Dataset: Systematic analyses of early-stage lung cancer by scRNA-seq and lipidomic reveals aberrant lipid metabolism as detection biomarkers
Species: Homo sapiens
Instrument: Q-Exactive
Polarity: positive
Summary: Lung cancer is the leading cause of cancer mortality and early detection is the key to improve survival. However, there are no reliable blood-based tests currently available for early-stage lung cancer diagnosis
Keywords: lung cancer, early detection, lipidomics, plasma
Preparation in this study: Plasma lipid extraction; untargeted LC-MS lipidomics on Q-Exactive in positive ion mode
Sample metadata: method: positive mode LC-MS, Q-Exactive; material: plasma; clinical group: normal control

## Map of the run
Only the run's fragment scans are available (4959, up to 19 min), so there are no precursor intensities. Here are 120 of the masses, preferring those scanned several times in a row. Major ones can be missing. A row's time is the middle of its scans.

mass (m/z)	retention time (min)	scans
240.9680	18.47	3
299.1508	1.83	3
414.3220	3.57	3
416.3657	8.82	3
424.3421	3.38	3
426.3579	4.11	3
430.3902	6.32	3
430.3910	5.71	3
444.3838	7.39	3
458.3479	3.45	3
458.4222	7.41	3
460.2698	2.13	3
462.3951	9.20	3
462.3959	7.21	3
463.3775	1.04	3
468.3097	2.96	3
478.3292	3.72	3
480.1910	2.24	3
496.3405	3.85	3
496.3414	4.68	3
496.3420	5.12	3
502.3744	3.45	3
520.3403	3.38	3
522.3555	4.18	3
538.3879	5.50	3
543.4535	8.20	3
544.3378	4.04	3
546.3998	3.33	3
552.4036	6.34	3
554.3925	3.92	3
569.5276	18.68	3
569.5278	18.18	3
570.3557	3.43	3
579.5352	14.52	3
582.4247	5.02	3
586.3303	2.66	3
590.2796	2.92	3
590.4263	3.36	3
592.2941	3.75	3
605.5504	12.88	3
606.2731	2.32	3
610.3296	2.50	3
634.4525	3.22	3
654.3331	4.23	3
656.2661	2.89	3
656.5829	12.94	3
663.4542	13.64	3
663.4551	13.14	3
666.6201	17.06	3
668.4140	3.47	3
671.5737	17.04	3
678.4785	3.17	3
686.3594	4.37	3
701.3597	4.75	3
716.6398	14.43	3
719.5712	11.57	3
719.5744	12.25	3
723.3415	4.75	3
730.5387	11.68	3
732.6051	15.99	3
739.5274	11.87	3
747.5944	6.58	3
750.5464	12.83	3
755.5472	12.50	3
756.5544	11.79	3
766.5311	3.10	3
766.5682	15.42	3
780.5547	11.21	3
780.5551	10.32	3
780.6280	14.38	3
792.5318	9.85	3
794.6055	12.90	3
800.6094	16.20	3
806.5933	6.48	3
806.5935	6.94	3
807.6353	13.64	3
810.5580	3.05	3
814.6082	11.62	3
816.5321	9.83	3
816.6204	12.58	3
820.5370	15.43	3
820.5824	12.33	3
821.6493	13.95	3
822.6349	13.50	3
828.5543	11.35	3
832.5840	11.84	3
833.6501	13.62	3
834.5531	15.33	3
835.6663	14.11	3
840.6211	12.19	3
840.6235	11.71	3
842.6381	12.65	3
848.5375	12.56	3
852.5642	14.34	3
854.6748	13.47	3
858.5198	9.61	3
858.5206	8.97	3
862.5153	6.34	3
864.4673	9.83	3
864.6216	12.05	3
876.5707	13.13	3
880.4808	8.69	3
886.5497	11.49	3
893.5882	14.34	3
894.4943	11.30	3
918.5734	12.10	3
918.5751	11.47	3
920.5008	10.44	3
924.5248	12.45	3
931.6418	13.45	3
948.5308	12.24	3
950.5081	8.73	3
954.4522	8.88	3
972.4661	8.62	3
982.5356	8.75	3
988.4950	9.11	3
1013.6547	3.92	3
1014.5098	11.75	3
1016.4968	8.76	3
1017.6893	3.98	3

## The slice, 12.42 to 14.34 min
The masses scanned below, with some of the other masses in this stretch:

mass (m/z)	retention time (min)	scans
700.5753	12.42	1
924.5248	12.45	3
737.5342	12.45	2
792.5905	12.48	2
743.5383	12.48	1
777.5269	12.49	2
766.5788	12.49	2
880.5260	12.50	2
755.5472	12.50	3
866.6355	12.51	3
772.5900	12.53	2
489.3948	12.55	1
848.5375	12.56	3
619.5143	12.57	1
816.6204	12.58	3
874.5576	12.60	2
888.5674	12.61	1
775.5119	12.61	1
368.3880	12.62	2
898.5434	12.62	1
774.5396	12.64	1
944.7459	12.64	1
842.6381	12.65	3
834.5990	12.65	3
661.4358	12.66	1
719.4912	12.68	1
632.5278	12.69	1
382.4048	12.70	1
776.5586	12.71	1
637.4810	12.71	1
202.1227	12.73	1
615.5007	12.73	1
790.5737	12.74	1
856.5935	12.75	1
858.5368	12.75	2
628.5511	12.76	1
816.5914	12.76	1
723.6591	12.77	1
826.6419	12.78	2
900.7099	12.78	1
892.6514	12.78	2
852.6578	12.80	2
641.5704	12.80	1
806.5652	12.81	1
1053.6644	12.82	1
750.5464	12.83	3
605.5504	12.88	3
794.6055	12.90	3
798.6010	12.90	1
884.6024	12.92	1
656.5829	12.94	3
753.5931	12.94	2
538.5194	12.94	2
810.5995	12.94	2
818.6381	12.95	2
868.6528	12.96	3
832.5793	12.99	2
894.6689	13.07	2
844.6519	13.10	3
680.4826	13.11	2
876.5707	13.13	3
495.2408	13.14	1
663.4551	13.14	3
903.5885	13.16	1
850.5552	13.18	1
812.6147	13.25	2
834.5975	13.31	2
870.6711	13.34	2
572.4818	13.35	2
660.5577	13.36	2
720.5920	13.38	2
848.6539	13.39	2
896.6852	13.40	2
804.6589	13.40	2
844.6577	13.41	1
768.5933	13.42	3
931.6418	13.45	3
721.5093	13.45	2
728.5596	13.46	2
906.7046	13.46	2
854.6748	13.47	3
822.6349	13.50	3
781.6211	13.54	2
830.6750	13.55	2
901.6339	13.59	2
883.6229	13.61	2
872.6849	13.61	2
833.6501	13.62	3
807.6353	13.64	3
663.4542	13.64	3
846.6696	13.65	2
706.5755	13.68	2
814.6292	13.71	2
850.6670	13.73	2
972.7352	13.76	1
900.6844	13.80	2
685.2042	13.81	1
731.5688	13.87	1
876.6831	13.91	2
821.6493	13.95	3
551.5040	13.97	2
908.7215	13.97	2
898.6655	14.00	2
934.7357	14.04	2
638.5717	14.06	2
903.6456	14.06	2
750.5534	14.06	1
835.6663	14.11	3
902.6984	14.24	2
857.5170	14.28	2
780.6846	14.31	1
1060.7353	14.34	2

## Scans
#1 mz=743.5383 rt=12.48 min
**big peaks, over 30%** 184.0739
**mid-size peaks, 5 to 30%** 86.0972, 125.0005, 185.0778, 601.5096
Probably PC 32:4, C40H72NO8P, as [M+NH4]+.
Annotated peaks:
m/z 184.0739 C5H15NO4P+
m/z 125.0005 C2H6O4P+
m/z 86.0972 C5H12N+

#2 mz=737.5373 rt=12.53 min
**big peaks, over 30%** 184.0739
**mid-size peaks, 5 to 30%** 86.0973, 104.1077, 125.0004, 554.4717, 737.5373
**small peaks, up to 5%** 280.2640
Small ions: 104.1077 C5H14NO+, 86.0973 C5H12N+.

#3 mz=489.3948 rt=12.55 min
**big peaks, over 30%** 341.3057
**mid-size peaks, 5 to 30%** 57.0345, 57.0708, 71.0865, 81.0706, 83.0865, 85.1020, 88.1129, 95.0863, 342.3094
Tentative composition C27H54NO6+. The selected precursor is its M+1 isotope peak.

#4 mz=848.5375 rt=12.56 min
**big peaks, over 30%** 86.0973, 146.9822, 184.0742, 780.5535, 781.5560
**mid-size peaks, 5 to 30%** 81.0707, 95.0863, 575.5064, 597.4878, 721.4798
Tentative composition C45H80NNaO10P+. Another ion of the same compound would help confirm this.
Annotated peaks:
m/z 146.9822 C2H5NaO4P+
m/z 95.0863 C7H11+
m/z 86.0973 C5H12N+
m/z 81.0707 C6H9+

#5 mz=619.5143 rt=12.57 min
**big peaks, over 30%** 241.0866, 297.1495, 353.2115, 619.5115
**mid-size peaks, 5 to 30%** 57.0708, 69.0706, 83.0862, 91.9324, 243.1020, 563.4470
Small ions: 83.0862 C6H11+, 69.0706 C5H9+, 57.0708 C4H9+. Tentative formulas, best first: C42H67O3+ 0.10.

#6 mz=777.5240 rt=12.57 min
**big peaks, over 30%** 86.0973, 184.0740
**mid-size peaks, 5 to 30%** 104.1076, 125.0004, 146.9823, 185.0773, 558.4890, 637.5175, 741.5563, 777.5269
Tentative composition C42H76NNaO8P+. The selected precursor is its M+1 isotope peak.

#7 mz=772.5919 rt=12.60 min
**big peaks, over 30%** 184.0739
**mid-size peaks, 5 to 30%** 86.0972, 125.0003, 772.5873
Tentative composition C43H83NO8P+. A better scan would help confirm this.
Annotated peaks:
m/z 772.5873 C43H83NO8P+ precursor
m/z 184.0739 C5H15NO4P+
m/z 125.0003 C2H6O4P+
m/z 86.0972 C5H12N+

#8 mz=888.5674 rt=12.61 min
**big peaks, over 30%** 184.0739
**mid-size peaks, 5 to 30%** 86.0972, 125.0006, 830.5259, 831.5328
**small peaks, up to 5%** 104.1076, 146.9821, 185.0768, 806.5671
Tentative composition C48H84NNaO10P+. Another ion of the same compound would help confirm this.
Annotated peaks:
m/z 806.5671 C44H82NNaO8P+
m/z 146.9821 C2H5NaO4P+
m/z 104.1076 C5H14NO+
m/z 86.0972 C5H12N+

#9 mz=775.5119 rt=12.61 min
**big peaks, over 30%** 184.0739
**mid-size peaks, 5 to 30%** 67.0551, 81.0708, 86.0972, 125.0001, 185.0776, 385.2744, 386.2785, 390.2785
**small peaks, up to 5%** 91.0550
Small ions: 86.0972 C5H12N+, 81.0708 C6H9+, 67.0551 C5H7+.

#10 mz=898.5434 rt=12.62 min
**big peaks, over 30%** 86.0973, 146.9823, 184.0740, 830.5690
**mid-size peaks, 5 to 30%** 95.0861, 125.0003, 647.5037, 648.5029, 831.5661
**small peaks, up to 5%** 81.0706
Small ions: 95.0861 C7H11+, 86.0973 C5H12N+.

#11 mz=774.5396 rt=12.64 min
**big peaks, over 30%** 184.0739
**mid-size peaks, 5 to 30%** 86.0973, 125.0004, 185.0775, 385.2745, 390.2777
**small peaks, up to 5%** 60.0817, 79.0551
Tentative composition C45H77NO7P+. A better scan would help confirm this.
Annotated peaks:
m/z 390.2777 C20H41NO4P+
m/z 184.0739 C5H15NO4P+
m/z 125.0004 C2H6O4P+
m/z 86.0973 C5H12N+
m/z 79.0551 C6H7+
m/z 60.0817 C3H10N+

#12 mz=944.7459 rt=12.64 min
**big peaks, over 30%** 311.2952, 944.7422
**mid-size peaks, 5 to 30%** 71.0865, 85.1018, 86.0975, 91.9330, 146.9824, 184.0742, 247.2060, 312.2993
Small ions: 86.0975 C5H12N+, 85.1018 C6H13+, 71.0865 C5H11+.

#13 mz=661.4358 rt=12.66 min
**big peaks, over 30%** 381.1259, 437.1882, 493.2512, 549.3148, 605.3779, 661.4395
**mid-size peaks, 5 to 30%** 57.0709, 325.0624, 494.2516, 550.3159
Tentative composition C42H62O4P+.
Annotated peaks:
m/z 661.4395 C42H62O4P+ precursor
m/z 605.3779 C38H54O4P+
m/z 549.3148 C34H46O4P+
m/z 493.2512 C30H38O4P+
m/z 437.1882 C26H30O4P+
m/z 381.1259 C22H22O4P+
m/z 325.0624 C18H14O4P+
m/z 57.0709 C4H9+
Structure candidates for C42H61O4P [M+H]+, most likely first:
0.15 CC(C)(C)c1ccc(OP2(=O)Oc3c(cc(C(C)(C)C)cc3C(C)(C)C)-c3cc(C(C)(C)C)cc(C(C)(C)C)c3O2)c(C(C)(C)C)c1 (in silico)
0.85 other

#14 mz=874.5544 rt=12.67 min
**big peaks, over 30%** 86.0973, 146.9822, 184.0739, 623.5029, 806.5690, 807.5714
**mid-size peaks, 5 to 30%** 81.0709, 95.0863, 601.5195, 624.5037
Small ions: 95.0863 C7H11+, 86.0973 C5H12N+, 81.0709 C6H9+.

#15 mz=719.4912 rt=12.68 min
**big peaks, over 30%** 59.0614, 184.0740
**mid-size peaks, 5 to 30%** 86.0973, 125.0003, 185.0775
Small ions: 86.0973 C5H12N+, 59.0614 C2H7N2+.

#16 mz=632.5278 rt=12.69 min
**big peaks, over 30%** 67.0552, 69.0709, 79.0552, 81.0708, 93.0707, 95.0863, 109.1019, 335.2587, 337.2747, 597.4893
diacylglycerol; DG 18:2_18:3; C39H66O5; [M+NH4]+.
Annotated peaks:
m/z 597.4893 C39H65O4+
m/z 337.2747 C21H37O3+
m/z 335.2587 C21H35O3+
m/z 109.1019 C8H13+
m/z 95.0863 C7H11+
m/z 93.0707 C7H9+
m/z 81.0708 C6H9+
m/z 79.0552 C6H7+
m/z 69.0709 C5H9+
m/z 67.0552 C5H7+

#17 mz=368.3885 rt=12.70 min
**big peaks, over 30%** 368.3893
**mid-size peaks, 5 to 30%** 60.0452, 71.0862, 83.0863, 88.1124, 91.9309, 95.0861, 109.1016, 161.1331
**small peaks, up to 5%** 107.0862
[M+H]+ of C24H49NO; a weak lead is N-docosylacetamide, CCCCCCCCCCCCCCCCCCCCCCNC(C)=O or something close to it. Class: Carboxylic acids and derivatives. A better scan would help confirm this.
Annotated peaks:
m/z 368.3893 C24H50NO+ precursor
m/z 109.1016 C8H13+
m/z 107.0862 C8H11+
m/z 95.0861 C7H11+
m/z 88.1124 C5H14N+
m/z 83.0863 C6H11+
m/z 71.0862 C5H11+
m/z 60.0452 C2H6NO+

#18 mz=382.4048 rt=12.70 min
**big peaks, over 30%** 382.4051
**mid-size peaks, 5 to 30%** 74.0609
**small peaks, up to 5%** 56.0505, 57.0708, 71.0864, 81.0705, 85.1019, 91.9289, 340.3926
[M+H]+ of C25H51NO; a weak lead is N-docosyl-N-methylacetamide, CCCCCCCCCCCCCCCCCCCCCCN(C)C(C)=O or something close to it. Class: Carboxylic acids and derivatives.
Annotated peaks:
m/z 382.4051 C25H52NO+ precursor
m/z 85.1019 C6H13+
m/z 81.0705 C6H9+
m/z 74.0609 C3H8NO+
m/z 71.0864 C5H11+
m/z 57.0708 C4H9+
m/z 56.0505 C3H6N+

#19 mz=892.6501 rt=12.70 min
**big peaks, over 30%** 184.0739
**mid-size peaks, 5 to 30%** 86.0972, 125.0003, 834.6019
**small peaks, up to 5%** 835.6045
Tentative composition C51H91NO9P+.
Annotated peaks:
m/z 834.6019 C48H85NO8P+
m/z 184.0739 C5H15NO4P+
m/z 125.0003 C2H6O4P+
m/z 86.0972 C5H12N+

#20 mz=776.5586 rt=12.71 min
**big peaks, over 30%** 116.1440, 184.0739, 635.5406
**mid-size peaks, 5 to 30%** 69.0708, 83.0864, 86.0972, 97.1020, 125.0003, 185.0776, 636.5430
Tentative composition C45H79NO7P+.
Annotated peaks:
m/z 184.0739 C5H15NO4P+
m/z 125.0003 C2H6O4P+
m/z 116.1440 C7H18N+
m/z 97.1020 C7H13+
m/z 86.0972 C5H12N+
m/z 83.0864 C6H11+
m/z 69.0708 C5H9+

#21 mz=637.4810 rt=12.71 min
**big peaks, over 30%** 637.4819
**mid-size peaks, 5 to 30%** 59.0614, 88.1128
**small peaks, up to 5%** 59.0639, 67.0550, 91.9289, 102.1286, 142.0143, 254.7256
Comes out with scan 16, and the two masses fit one molecule, C39H66O5, as [M+NH4]+ there and [M+Na]+ here. The ion is then C39H66NaO5+.

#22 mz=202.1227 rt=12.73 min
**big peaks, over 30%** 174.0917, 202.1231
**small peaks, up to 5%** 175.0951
Tentatively 6-ethoxy-2,4-dimethylquinoline, CCOc1ccc2nc(C)cc(C)c2c1 (C13H15NO, [M+H]+).
Annotated peaks:
m/z 202.1231 C13H16NO+ precursor
m/z 174.0917 C11H12NO+
Structure candidates for C13H15NO [M+H]+, most likely first:
0.66 6-ethoxy-2,4-dimethylquinoline, CCOc1ccc2nc(C)cc(C)c2c1
0.34 other

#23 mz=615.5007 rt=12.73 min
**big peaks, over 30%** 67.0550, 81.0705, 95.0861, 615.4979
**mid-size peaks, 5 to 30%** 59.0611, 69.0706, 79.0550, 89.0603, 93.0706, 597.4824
Elutes with scan 16, and the two masses fit one molecule, C39H66O5, as [M+NH4]+ there and [M+H]+ here. So this ion is probably C39H67O5+.
Annotated peaks:
m/z 615.4979 C39H67O5+ precursor
m/z 95.0861 C7H11+
m/z 93.0706 C7H9+
m/z 81.0705 C6H9+
m/z 79.0550 C6H7+
m/z 69.0706 C5H9+
m/z 67.0550 C5H7+

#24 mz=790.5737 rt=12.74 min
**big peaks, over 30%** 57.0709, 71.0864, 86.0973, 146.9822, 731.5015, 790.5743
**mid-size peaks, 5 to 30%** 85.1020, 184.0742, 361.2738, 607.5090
A weak lead: PC O-36:4, C44H82NO7P, [M+Na]+.
Annotated peaks:
m/z 790.5743 C44H82NNaO7P+ precursor
m/z 731.5015 C41H73NaO7P+
m/z 146.9822 C2H5NaO4P+
m/z 86.0973 C5H12N+
m/z 85.1020 C6H13+
m/z 71.0864 C5H11+
m/z 57.0709 C4H9+

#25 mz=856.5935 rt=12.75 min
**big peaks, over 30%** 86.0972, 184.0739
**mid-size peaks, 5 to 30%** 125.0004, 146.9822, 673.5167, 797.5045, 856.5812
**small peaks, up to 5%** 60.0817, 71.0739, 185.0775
Probably PC 42:9, C50H82NO8P, as [M+H]+. A better scan would help confirm this.
Annotated peaks:
m/z 856.5812 C50H83NO8P+ precursor
m/z 184.0739 C5H15NO4P+
m/z 125.0004 C2H6O4P+
m/z 86.0972 C5H12N+
m/z 60.0817 C3H10N+

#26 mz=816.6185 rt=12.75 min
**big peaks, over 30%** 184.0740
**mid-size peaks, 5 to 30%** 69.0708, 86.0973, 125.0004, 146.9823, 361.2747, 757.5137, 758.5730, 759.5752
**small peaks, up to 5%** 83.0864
Small ions: 86.0973 C5H12N+, 69.0708 C5H9+.

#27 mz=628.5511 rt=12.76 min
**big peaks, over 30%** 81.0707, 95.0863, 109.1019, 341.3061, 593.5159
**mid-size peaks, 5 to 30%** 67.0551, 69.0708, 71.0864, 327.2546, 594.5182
Tentative composition C37H74NO6+.
Annotated peaks:
m/z 593.5159 C37H69O5+
m/z 341.3061 C21H41O3+
m/z 327.2546 C19H35O4+
m/z 109.1019 C8H13+
m/z 95.0863 C7H11+
m/z 81.0707 C6H9+
m/z 71.0864 C5H11+
m/z 69.0708 C5H9+
m/z 67.0551 C5H7+

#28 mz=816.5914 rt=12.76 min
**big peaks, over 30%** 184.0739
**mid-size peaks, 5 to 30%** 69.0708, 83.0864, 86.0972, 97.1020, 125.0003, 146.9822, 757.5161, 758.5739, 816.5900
Tentative composition C46H84NNaO7P+. Class: Glycerophospholipids.
Annotated peaks:
m/z 816.5900 C46H84NNaO7P+ precursor
m/z 757.5161 C43H75NaO7P+
m/z 146.9822 C2H5NaO4P+
m/z 97.1020 C7H13+
m/z 86.0972 C5H12N+
m/z 83.0864 C6H11+
m/z 69.0708 C5H9+

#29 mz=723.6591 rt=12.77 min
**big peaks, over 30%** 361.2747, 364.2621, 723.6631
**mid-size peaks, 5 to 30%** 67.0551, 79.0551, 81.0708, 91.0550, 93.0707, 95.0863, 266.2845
Small ions: 95.0863 C7H11+, 93.0707 C7H9+, 91.0550 C7H7+, 81.0708 C6H9+, 79.0551 C6H7+, 67.0551 C5H7+. Tentative formulas, best first: C44H87N2O5+ 0.08.

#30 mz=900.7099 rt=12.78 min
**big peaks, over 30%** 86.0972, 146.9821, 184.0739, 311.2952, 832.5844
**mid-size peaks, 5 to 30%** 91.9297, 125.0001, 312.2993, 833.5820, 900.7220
Small ions: 86.0972 C5H12N+.

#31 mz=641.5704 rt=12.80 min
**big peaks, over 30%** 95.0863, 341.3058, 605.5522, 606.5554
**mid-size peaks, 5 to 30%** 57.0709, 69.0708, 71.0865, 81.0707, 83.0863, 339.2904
Tentative composition C39H77O6+.
Annotated peaks:
m/z 605.5522 C39H73O4+
m/z 341.3058 C21H41O3+
m/z 339.2904 C21H39O3+
m/z 95.0863 C7H11+
m/z 83.0863 C6H11+
m/z 81.0707 C6H9+
m/z 71.0865 C5H11+
m/z 69.0708 C5H9+
m/z 57.0709 C4H9+

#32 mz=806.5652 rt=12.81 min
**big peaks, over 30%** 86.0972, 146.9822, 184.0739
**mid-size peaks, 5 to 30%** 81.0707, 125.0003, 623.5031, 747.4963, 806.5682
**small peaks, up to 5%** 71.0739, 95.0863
Tentative composition C44H82NNaO8P+. A better scan would help confirm this.
Annotated peaks:
m/z 806.5682 C44H82NNaO8P+ precursor
m/z 747.4963 C41H73NaO8P+
m/z 146.9822 C2H5NaO4P+
m/z 95.0863 C7H11+
m/z 86.0972 C5H12N+
m/z 81.0707 C6H9+

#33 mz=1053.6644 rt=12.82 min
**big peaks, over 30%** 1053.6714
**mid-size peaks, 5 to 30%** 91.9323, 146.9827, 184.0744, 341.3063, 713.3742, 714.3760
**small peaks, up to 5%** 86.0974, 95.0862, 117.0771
Small ions: 95.0862 C7H11+, 86.0974 C5H12N+.

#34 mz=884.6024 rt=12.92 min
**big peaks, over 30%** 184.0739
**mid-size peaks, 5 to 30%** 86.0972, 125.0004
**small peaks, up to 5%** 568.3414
[M+H]+ of C48H86NO11P; a weak lead is CCCCCC=CCC=CCCCCCCCCCC(=O)OC(COC(=O)CCCCCCC1C(O)CC(=O)C1C=CC(O)CCCCC)COP(=O)([O-])OCC[N+](C)(C)C or something close to it. Class: Glycerophospholipids.
Annotated peaks:
m/z 568.3414 C30H51NO7P+
m/z 184.0739 C5H15NO4P+
m/z 125.0004 C2H6O4P+
m/z 86.0972 C5H12N+

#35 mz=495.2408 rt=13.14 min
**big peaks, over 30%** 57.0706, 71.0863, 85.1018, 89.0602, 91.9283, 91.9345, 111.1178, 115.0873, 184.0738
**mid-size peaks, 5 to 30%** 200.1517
Small ions: 115.0873 C5H11N2O+, 111.1178 C8H15+, 89.0602 C4H9O2+, 85.1018 C6H13+, 71.0863 C5H11+, 57.0706 C4H9+.

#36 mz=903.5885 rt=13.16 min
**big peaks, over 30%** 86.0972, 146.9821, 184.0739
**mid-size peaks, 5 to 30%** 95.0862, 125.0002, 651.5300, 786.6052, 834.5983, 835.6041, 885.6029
Small ions: 95.0862 C7H11+, 86.0972 C5H12N+.

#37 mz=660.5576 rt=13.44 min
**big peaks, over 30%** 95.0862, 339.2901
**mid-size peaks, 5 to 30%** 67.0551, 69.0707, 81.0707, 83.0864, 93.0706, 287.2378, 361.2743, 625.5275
The fragments point to diacylglycerol: DG 18:1_20:4, C41H70O5, [M+NH4]+.
Annotated peaks:
m/z 625.5275 C41H69O4+
m/z 361.2743 C23H37O3+
m/z 339.2901 C21H39O3+
m/z 287.2378 C20H31O+
m/z 95.0862 C7H11+
m/z 93.0706 C7H9+
m/z 83.0864 C6H11+
m/z 81.0707 C6H9+
m/z 69.0707 C5H9+
m/z 67.0551 C5H7+

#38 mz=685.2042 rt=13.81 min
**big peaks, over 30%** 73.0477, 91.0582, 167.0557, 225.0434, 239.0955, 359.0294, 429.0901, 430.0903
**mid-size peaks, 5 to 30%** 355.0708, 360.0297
Reads as siloxane background ion.

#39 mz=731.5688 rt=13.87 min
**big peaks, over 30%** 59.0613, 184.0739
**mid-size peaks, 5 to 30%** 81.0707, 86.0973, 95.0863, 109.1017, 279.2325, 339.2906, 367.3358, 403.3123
Probably SM 35:2;O3, C40H79N2O7P, as [M+H]+. A better scan would help confirm this.
Annotated peaks:
m/z 403.3123 C21H44N2O3P+
m/z 339.2906 C21H39O3+
m/z 279.2325 C18H31O2+
m/z 184.0739 C5H15NO4P+
m/z 109.1017 C8H13+
m/z 95.0863 C7H11+
m/z 86.0973 C5H12N+
m/z 81.0707 C6H9+
m/z 59.0613 C2H7N2+

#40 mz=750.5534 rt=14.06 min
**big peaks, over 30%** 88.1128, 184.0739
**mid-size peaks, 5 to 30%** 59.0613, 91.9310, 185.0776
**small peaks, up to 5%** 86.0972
Small ions: 88.1128 C5H14N+, 59.0613 C2H7N2+.

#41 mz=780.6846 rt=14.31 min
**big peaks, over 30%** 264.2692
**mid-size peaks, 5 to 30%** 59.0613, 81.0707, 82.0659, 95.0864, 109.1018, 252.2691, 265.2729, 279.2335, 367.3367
Small ions: 109.1018 C8H13+, 95.0864 C7H11+, 82.0659 C5H8N+, 81.0707 C6H9+, 59.0613 C2H7N2+.

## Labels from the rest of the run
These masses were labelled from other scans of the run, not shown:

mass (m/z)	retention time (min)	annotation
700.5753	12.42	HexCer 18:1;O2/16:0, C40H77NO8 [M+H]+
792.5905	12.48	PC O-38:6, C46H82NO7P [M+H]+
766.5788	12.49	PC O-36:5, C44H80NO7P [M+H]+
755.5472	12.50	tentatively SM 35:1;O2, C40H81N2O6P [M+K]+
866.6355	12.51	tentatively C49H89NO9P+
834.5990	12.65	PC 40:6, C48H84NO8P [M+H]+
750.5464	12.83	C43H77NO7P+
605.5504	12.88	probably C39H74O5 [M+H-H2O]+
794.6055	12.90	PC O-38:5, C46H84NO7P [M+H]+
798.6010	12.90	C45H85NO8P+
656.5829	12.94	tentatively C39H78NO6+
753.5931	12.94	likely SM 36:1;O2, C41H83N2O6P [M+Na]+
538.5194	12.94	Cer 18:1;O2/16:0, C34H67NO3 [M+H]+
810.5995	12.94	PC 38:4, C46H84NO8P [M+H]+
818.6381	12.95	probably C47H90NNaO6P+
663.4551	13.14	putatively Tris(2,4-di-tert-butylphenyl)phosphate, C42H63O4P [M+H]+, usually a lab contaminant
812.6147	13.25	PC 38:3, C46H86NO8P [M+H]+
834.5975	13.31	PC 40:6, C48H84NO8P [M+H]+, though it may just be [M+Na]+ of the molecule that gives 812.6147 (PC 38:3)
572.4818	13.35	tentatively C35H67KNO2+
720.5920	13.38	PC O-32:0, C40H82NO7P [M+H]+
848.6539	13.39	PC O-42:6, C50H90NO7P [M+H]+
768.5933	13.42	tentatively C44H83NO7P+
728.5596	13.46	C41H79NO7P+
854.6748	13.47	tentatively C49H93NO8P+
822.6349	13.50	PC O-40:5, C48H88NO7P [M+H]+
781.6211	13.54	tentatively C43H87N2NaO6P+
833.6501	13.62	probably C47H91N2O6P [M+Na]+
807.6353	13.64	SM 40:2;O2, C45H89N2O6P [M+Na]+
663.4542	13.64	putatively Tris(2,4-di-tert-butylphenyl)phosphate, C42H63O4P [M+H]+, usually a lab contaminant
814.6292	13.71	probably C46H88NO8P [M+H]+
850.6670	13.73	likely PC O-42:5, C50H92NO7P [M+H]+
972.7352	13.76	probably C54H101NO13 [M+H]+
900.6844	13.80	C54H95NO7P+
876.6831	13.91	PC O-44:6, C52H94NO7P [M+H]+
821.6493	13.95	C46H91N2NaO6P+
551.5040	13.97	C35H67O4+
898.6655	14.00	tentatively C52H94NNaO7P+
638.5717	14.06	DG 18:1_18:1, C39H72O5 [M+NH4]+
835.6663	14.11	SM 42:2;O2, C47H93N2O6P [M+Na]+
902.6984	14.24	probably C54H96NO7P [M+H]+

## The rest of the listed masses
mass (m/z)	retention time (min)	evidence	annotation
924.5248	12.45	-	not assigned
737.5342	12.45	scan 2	not assigned
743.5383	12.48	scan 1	likely PC 32:4, C40H72NO8P [M+NH4]+
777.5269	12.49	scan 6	perhaps an isotope peak of C42H76NNaO8P+
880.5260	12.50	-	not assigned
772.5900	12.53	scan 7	tentatively C43H83NO8P+
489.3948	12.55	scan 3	perhaps an isotope peak of C27H54NO6+
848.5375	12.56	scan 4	tentatively C45H80NNaO10P+
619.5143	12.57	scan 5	not assigned
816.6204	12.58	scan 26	not assigned
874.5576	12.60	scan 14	not assigned
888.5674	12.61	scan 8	tentatively C48H84NNaO10P+
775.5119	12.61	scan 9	not assigned
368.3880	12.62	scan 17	tentatively N-docosylacetamide or an isomer, C24H49NO [M+H]+
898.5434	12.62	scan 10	not assigned
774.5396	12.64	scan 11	tentatively C45H77NO7P+
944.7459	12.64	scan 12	not assigned
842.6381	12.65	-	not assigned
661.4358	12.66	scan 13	tentatively C42H62O4P+
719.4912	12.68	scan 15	not assigned
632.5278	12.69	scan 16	DG 18:2_18:3, C39H66O5 [M+NH4]+
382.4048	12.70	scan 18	tentatively N-docosyl-N-methylacetamide or an isomer, C25H51NO [M+H]+
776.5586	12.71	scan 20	tentatively C45H79NO7P+
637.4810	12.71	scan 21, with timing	probably [M+Na]+ of the molecule that gives 632.5278 (DG 18:2_18:3)
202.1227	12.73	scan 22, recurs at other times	tentatively 6-ethoxy-2,4-dimethylquinoline, C13H15NO [M+H]+ (perhaps background, or a peak's tail)
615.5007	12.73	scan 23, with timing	probably [M+H]+ of the molecule that gives 632.5278 (DG 18:2_18:3)
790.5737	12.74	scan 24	tentatively PC O-36:4, C44H82NO7P [M+Na]+
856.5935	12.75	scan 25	likely PC 42:9, C50H82NO8P [M+H]+
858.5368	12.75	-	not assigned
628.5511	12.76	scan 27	tentatively C37H74NO6+
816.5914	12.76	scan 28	tentatively C46H84NNaO7P+
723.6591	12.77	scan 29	not assigned
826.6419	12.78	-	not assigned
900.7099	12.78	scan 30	not assigned
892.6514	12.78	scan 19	tentatively C51H91NO9P+
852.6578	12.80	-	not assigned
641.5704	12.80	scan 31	tentatively C39H77O6+
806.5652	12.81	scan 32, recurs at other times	tentatively C44H82NNaO8P+ (perhaps background, or a peak's tail)
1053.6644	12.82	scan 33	not assigned
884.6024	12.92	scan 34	tentatively CCCCCC=CCC=CCCCCCCCCCC(=O)OC(COC(=O)CCCCCCC1C(O)CC(=O)C1C=CC(O)CCCCC)COP(=O)([O-])OCC[N+](C)(C)C or an isomer, C48H86NO11P [M+H]+
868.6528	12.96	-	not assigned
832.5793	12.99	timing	probably [M+Na]+ of the molecule that gives 810.5995 (PC 38:4)
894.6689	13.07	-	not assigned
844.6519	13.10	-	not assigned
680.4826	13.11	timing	probably [M+NH4]+ of the molecule that gives 663.4551 (putatively Tris(2,4-di-tert-butylphenyl)phosphate), usually a lab contaminant
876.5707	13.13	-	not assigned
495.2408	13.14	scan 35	not assigned
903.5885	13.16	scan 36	not assigned
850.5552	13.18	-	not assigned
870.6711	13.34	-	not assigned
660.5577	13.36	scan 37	DG 18:1_20:4, C41H70O5 [M+NH4]+
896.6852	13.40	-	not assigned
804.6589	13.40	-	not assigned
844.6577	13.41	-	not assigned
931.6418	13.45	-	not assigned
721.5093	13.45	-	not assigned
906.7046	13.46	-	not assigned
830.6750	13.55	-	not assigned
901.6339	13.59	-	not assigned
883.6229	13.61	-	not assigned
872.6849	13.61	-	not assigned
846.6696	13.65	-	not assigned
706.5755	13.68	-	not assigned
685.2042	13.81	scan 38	probably a siloxane background ion
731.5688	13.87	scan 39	likely SM 35:2;O3, C40H79N2O7P [M+H]+
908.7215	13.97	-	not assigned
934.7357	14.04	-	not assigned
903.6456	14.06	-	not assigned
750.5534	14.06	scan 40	not assigned
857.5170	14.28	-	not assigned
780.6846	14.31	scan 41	not assigned
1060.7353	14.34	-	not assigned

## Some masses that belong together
- At 12.69 min, 3 masses probably come from one molecule, DG 18:2_18:3 (C39H66O5): 632.5278 [M+NH4]+, 615.5007 [M+H]+ and 637.4810 [M+Na]+.
- At 12.94 min, 2 masses probably come from one molecule, PC 38:4 (C46H84NO8P): 810.5995 [M+H]+ and 832.5793 [M+Na]+.
- At 13.14 min, 2 masses probably come from one molecule, putatively Tris(2,4-di-tert-butylphenyl)phosphate (C42H63O4P), usually a lab contaminant: 663.4551 [M+H]+ and 680.4826 [M+NH4]+.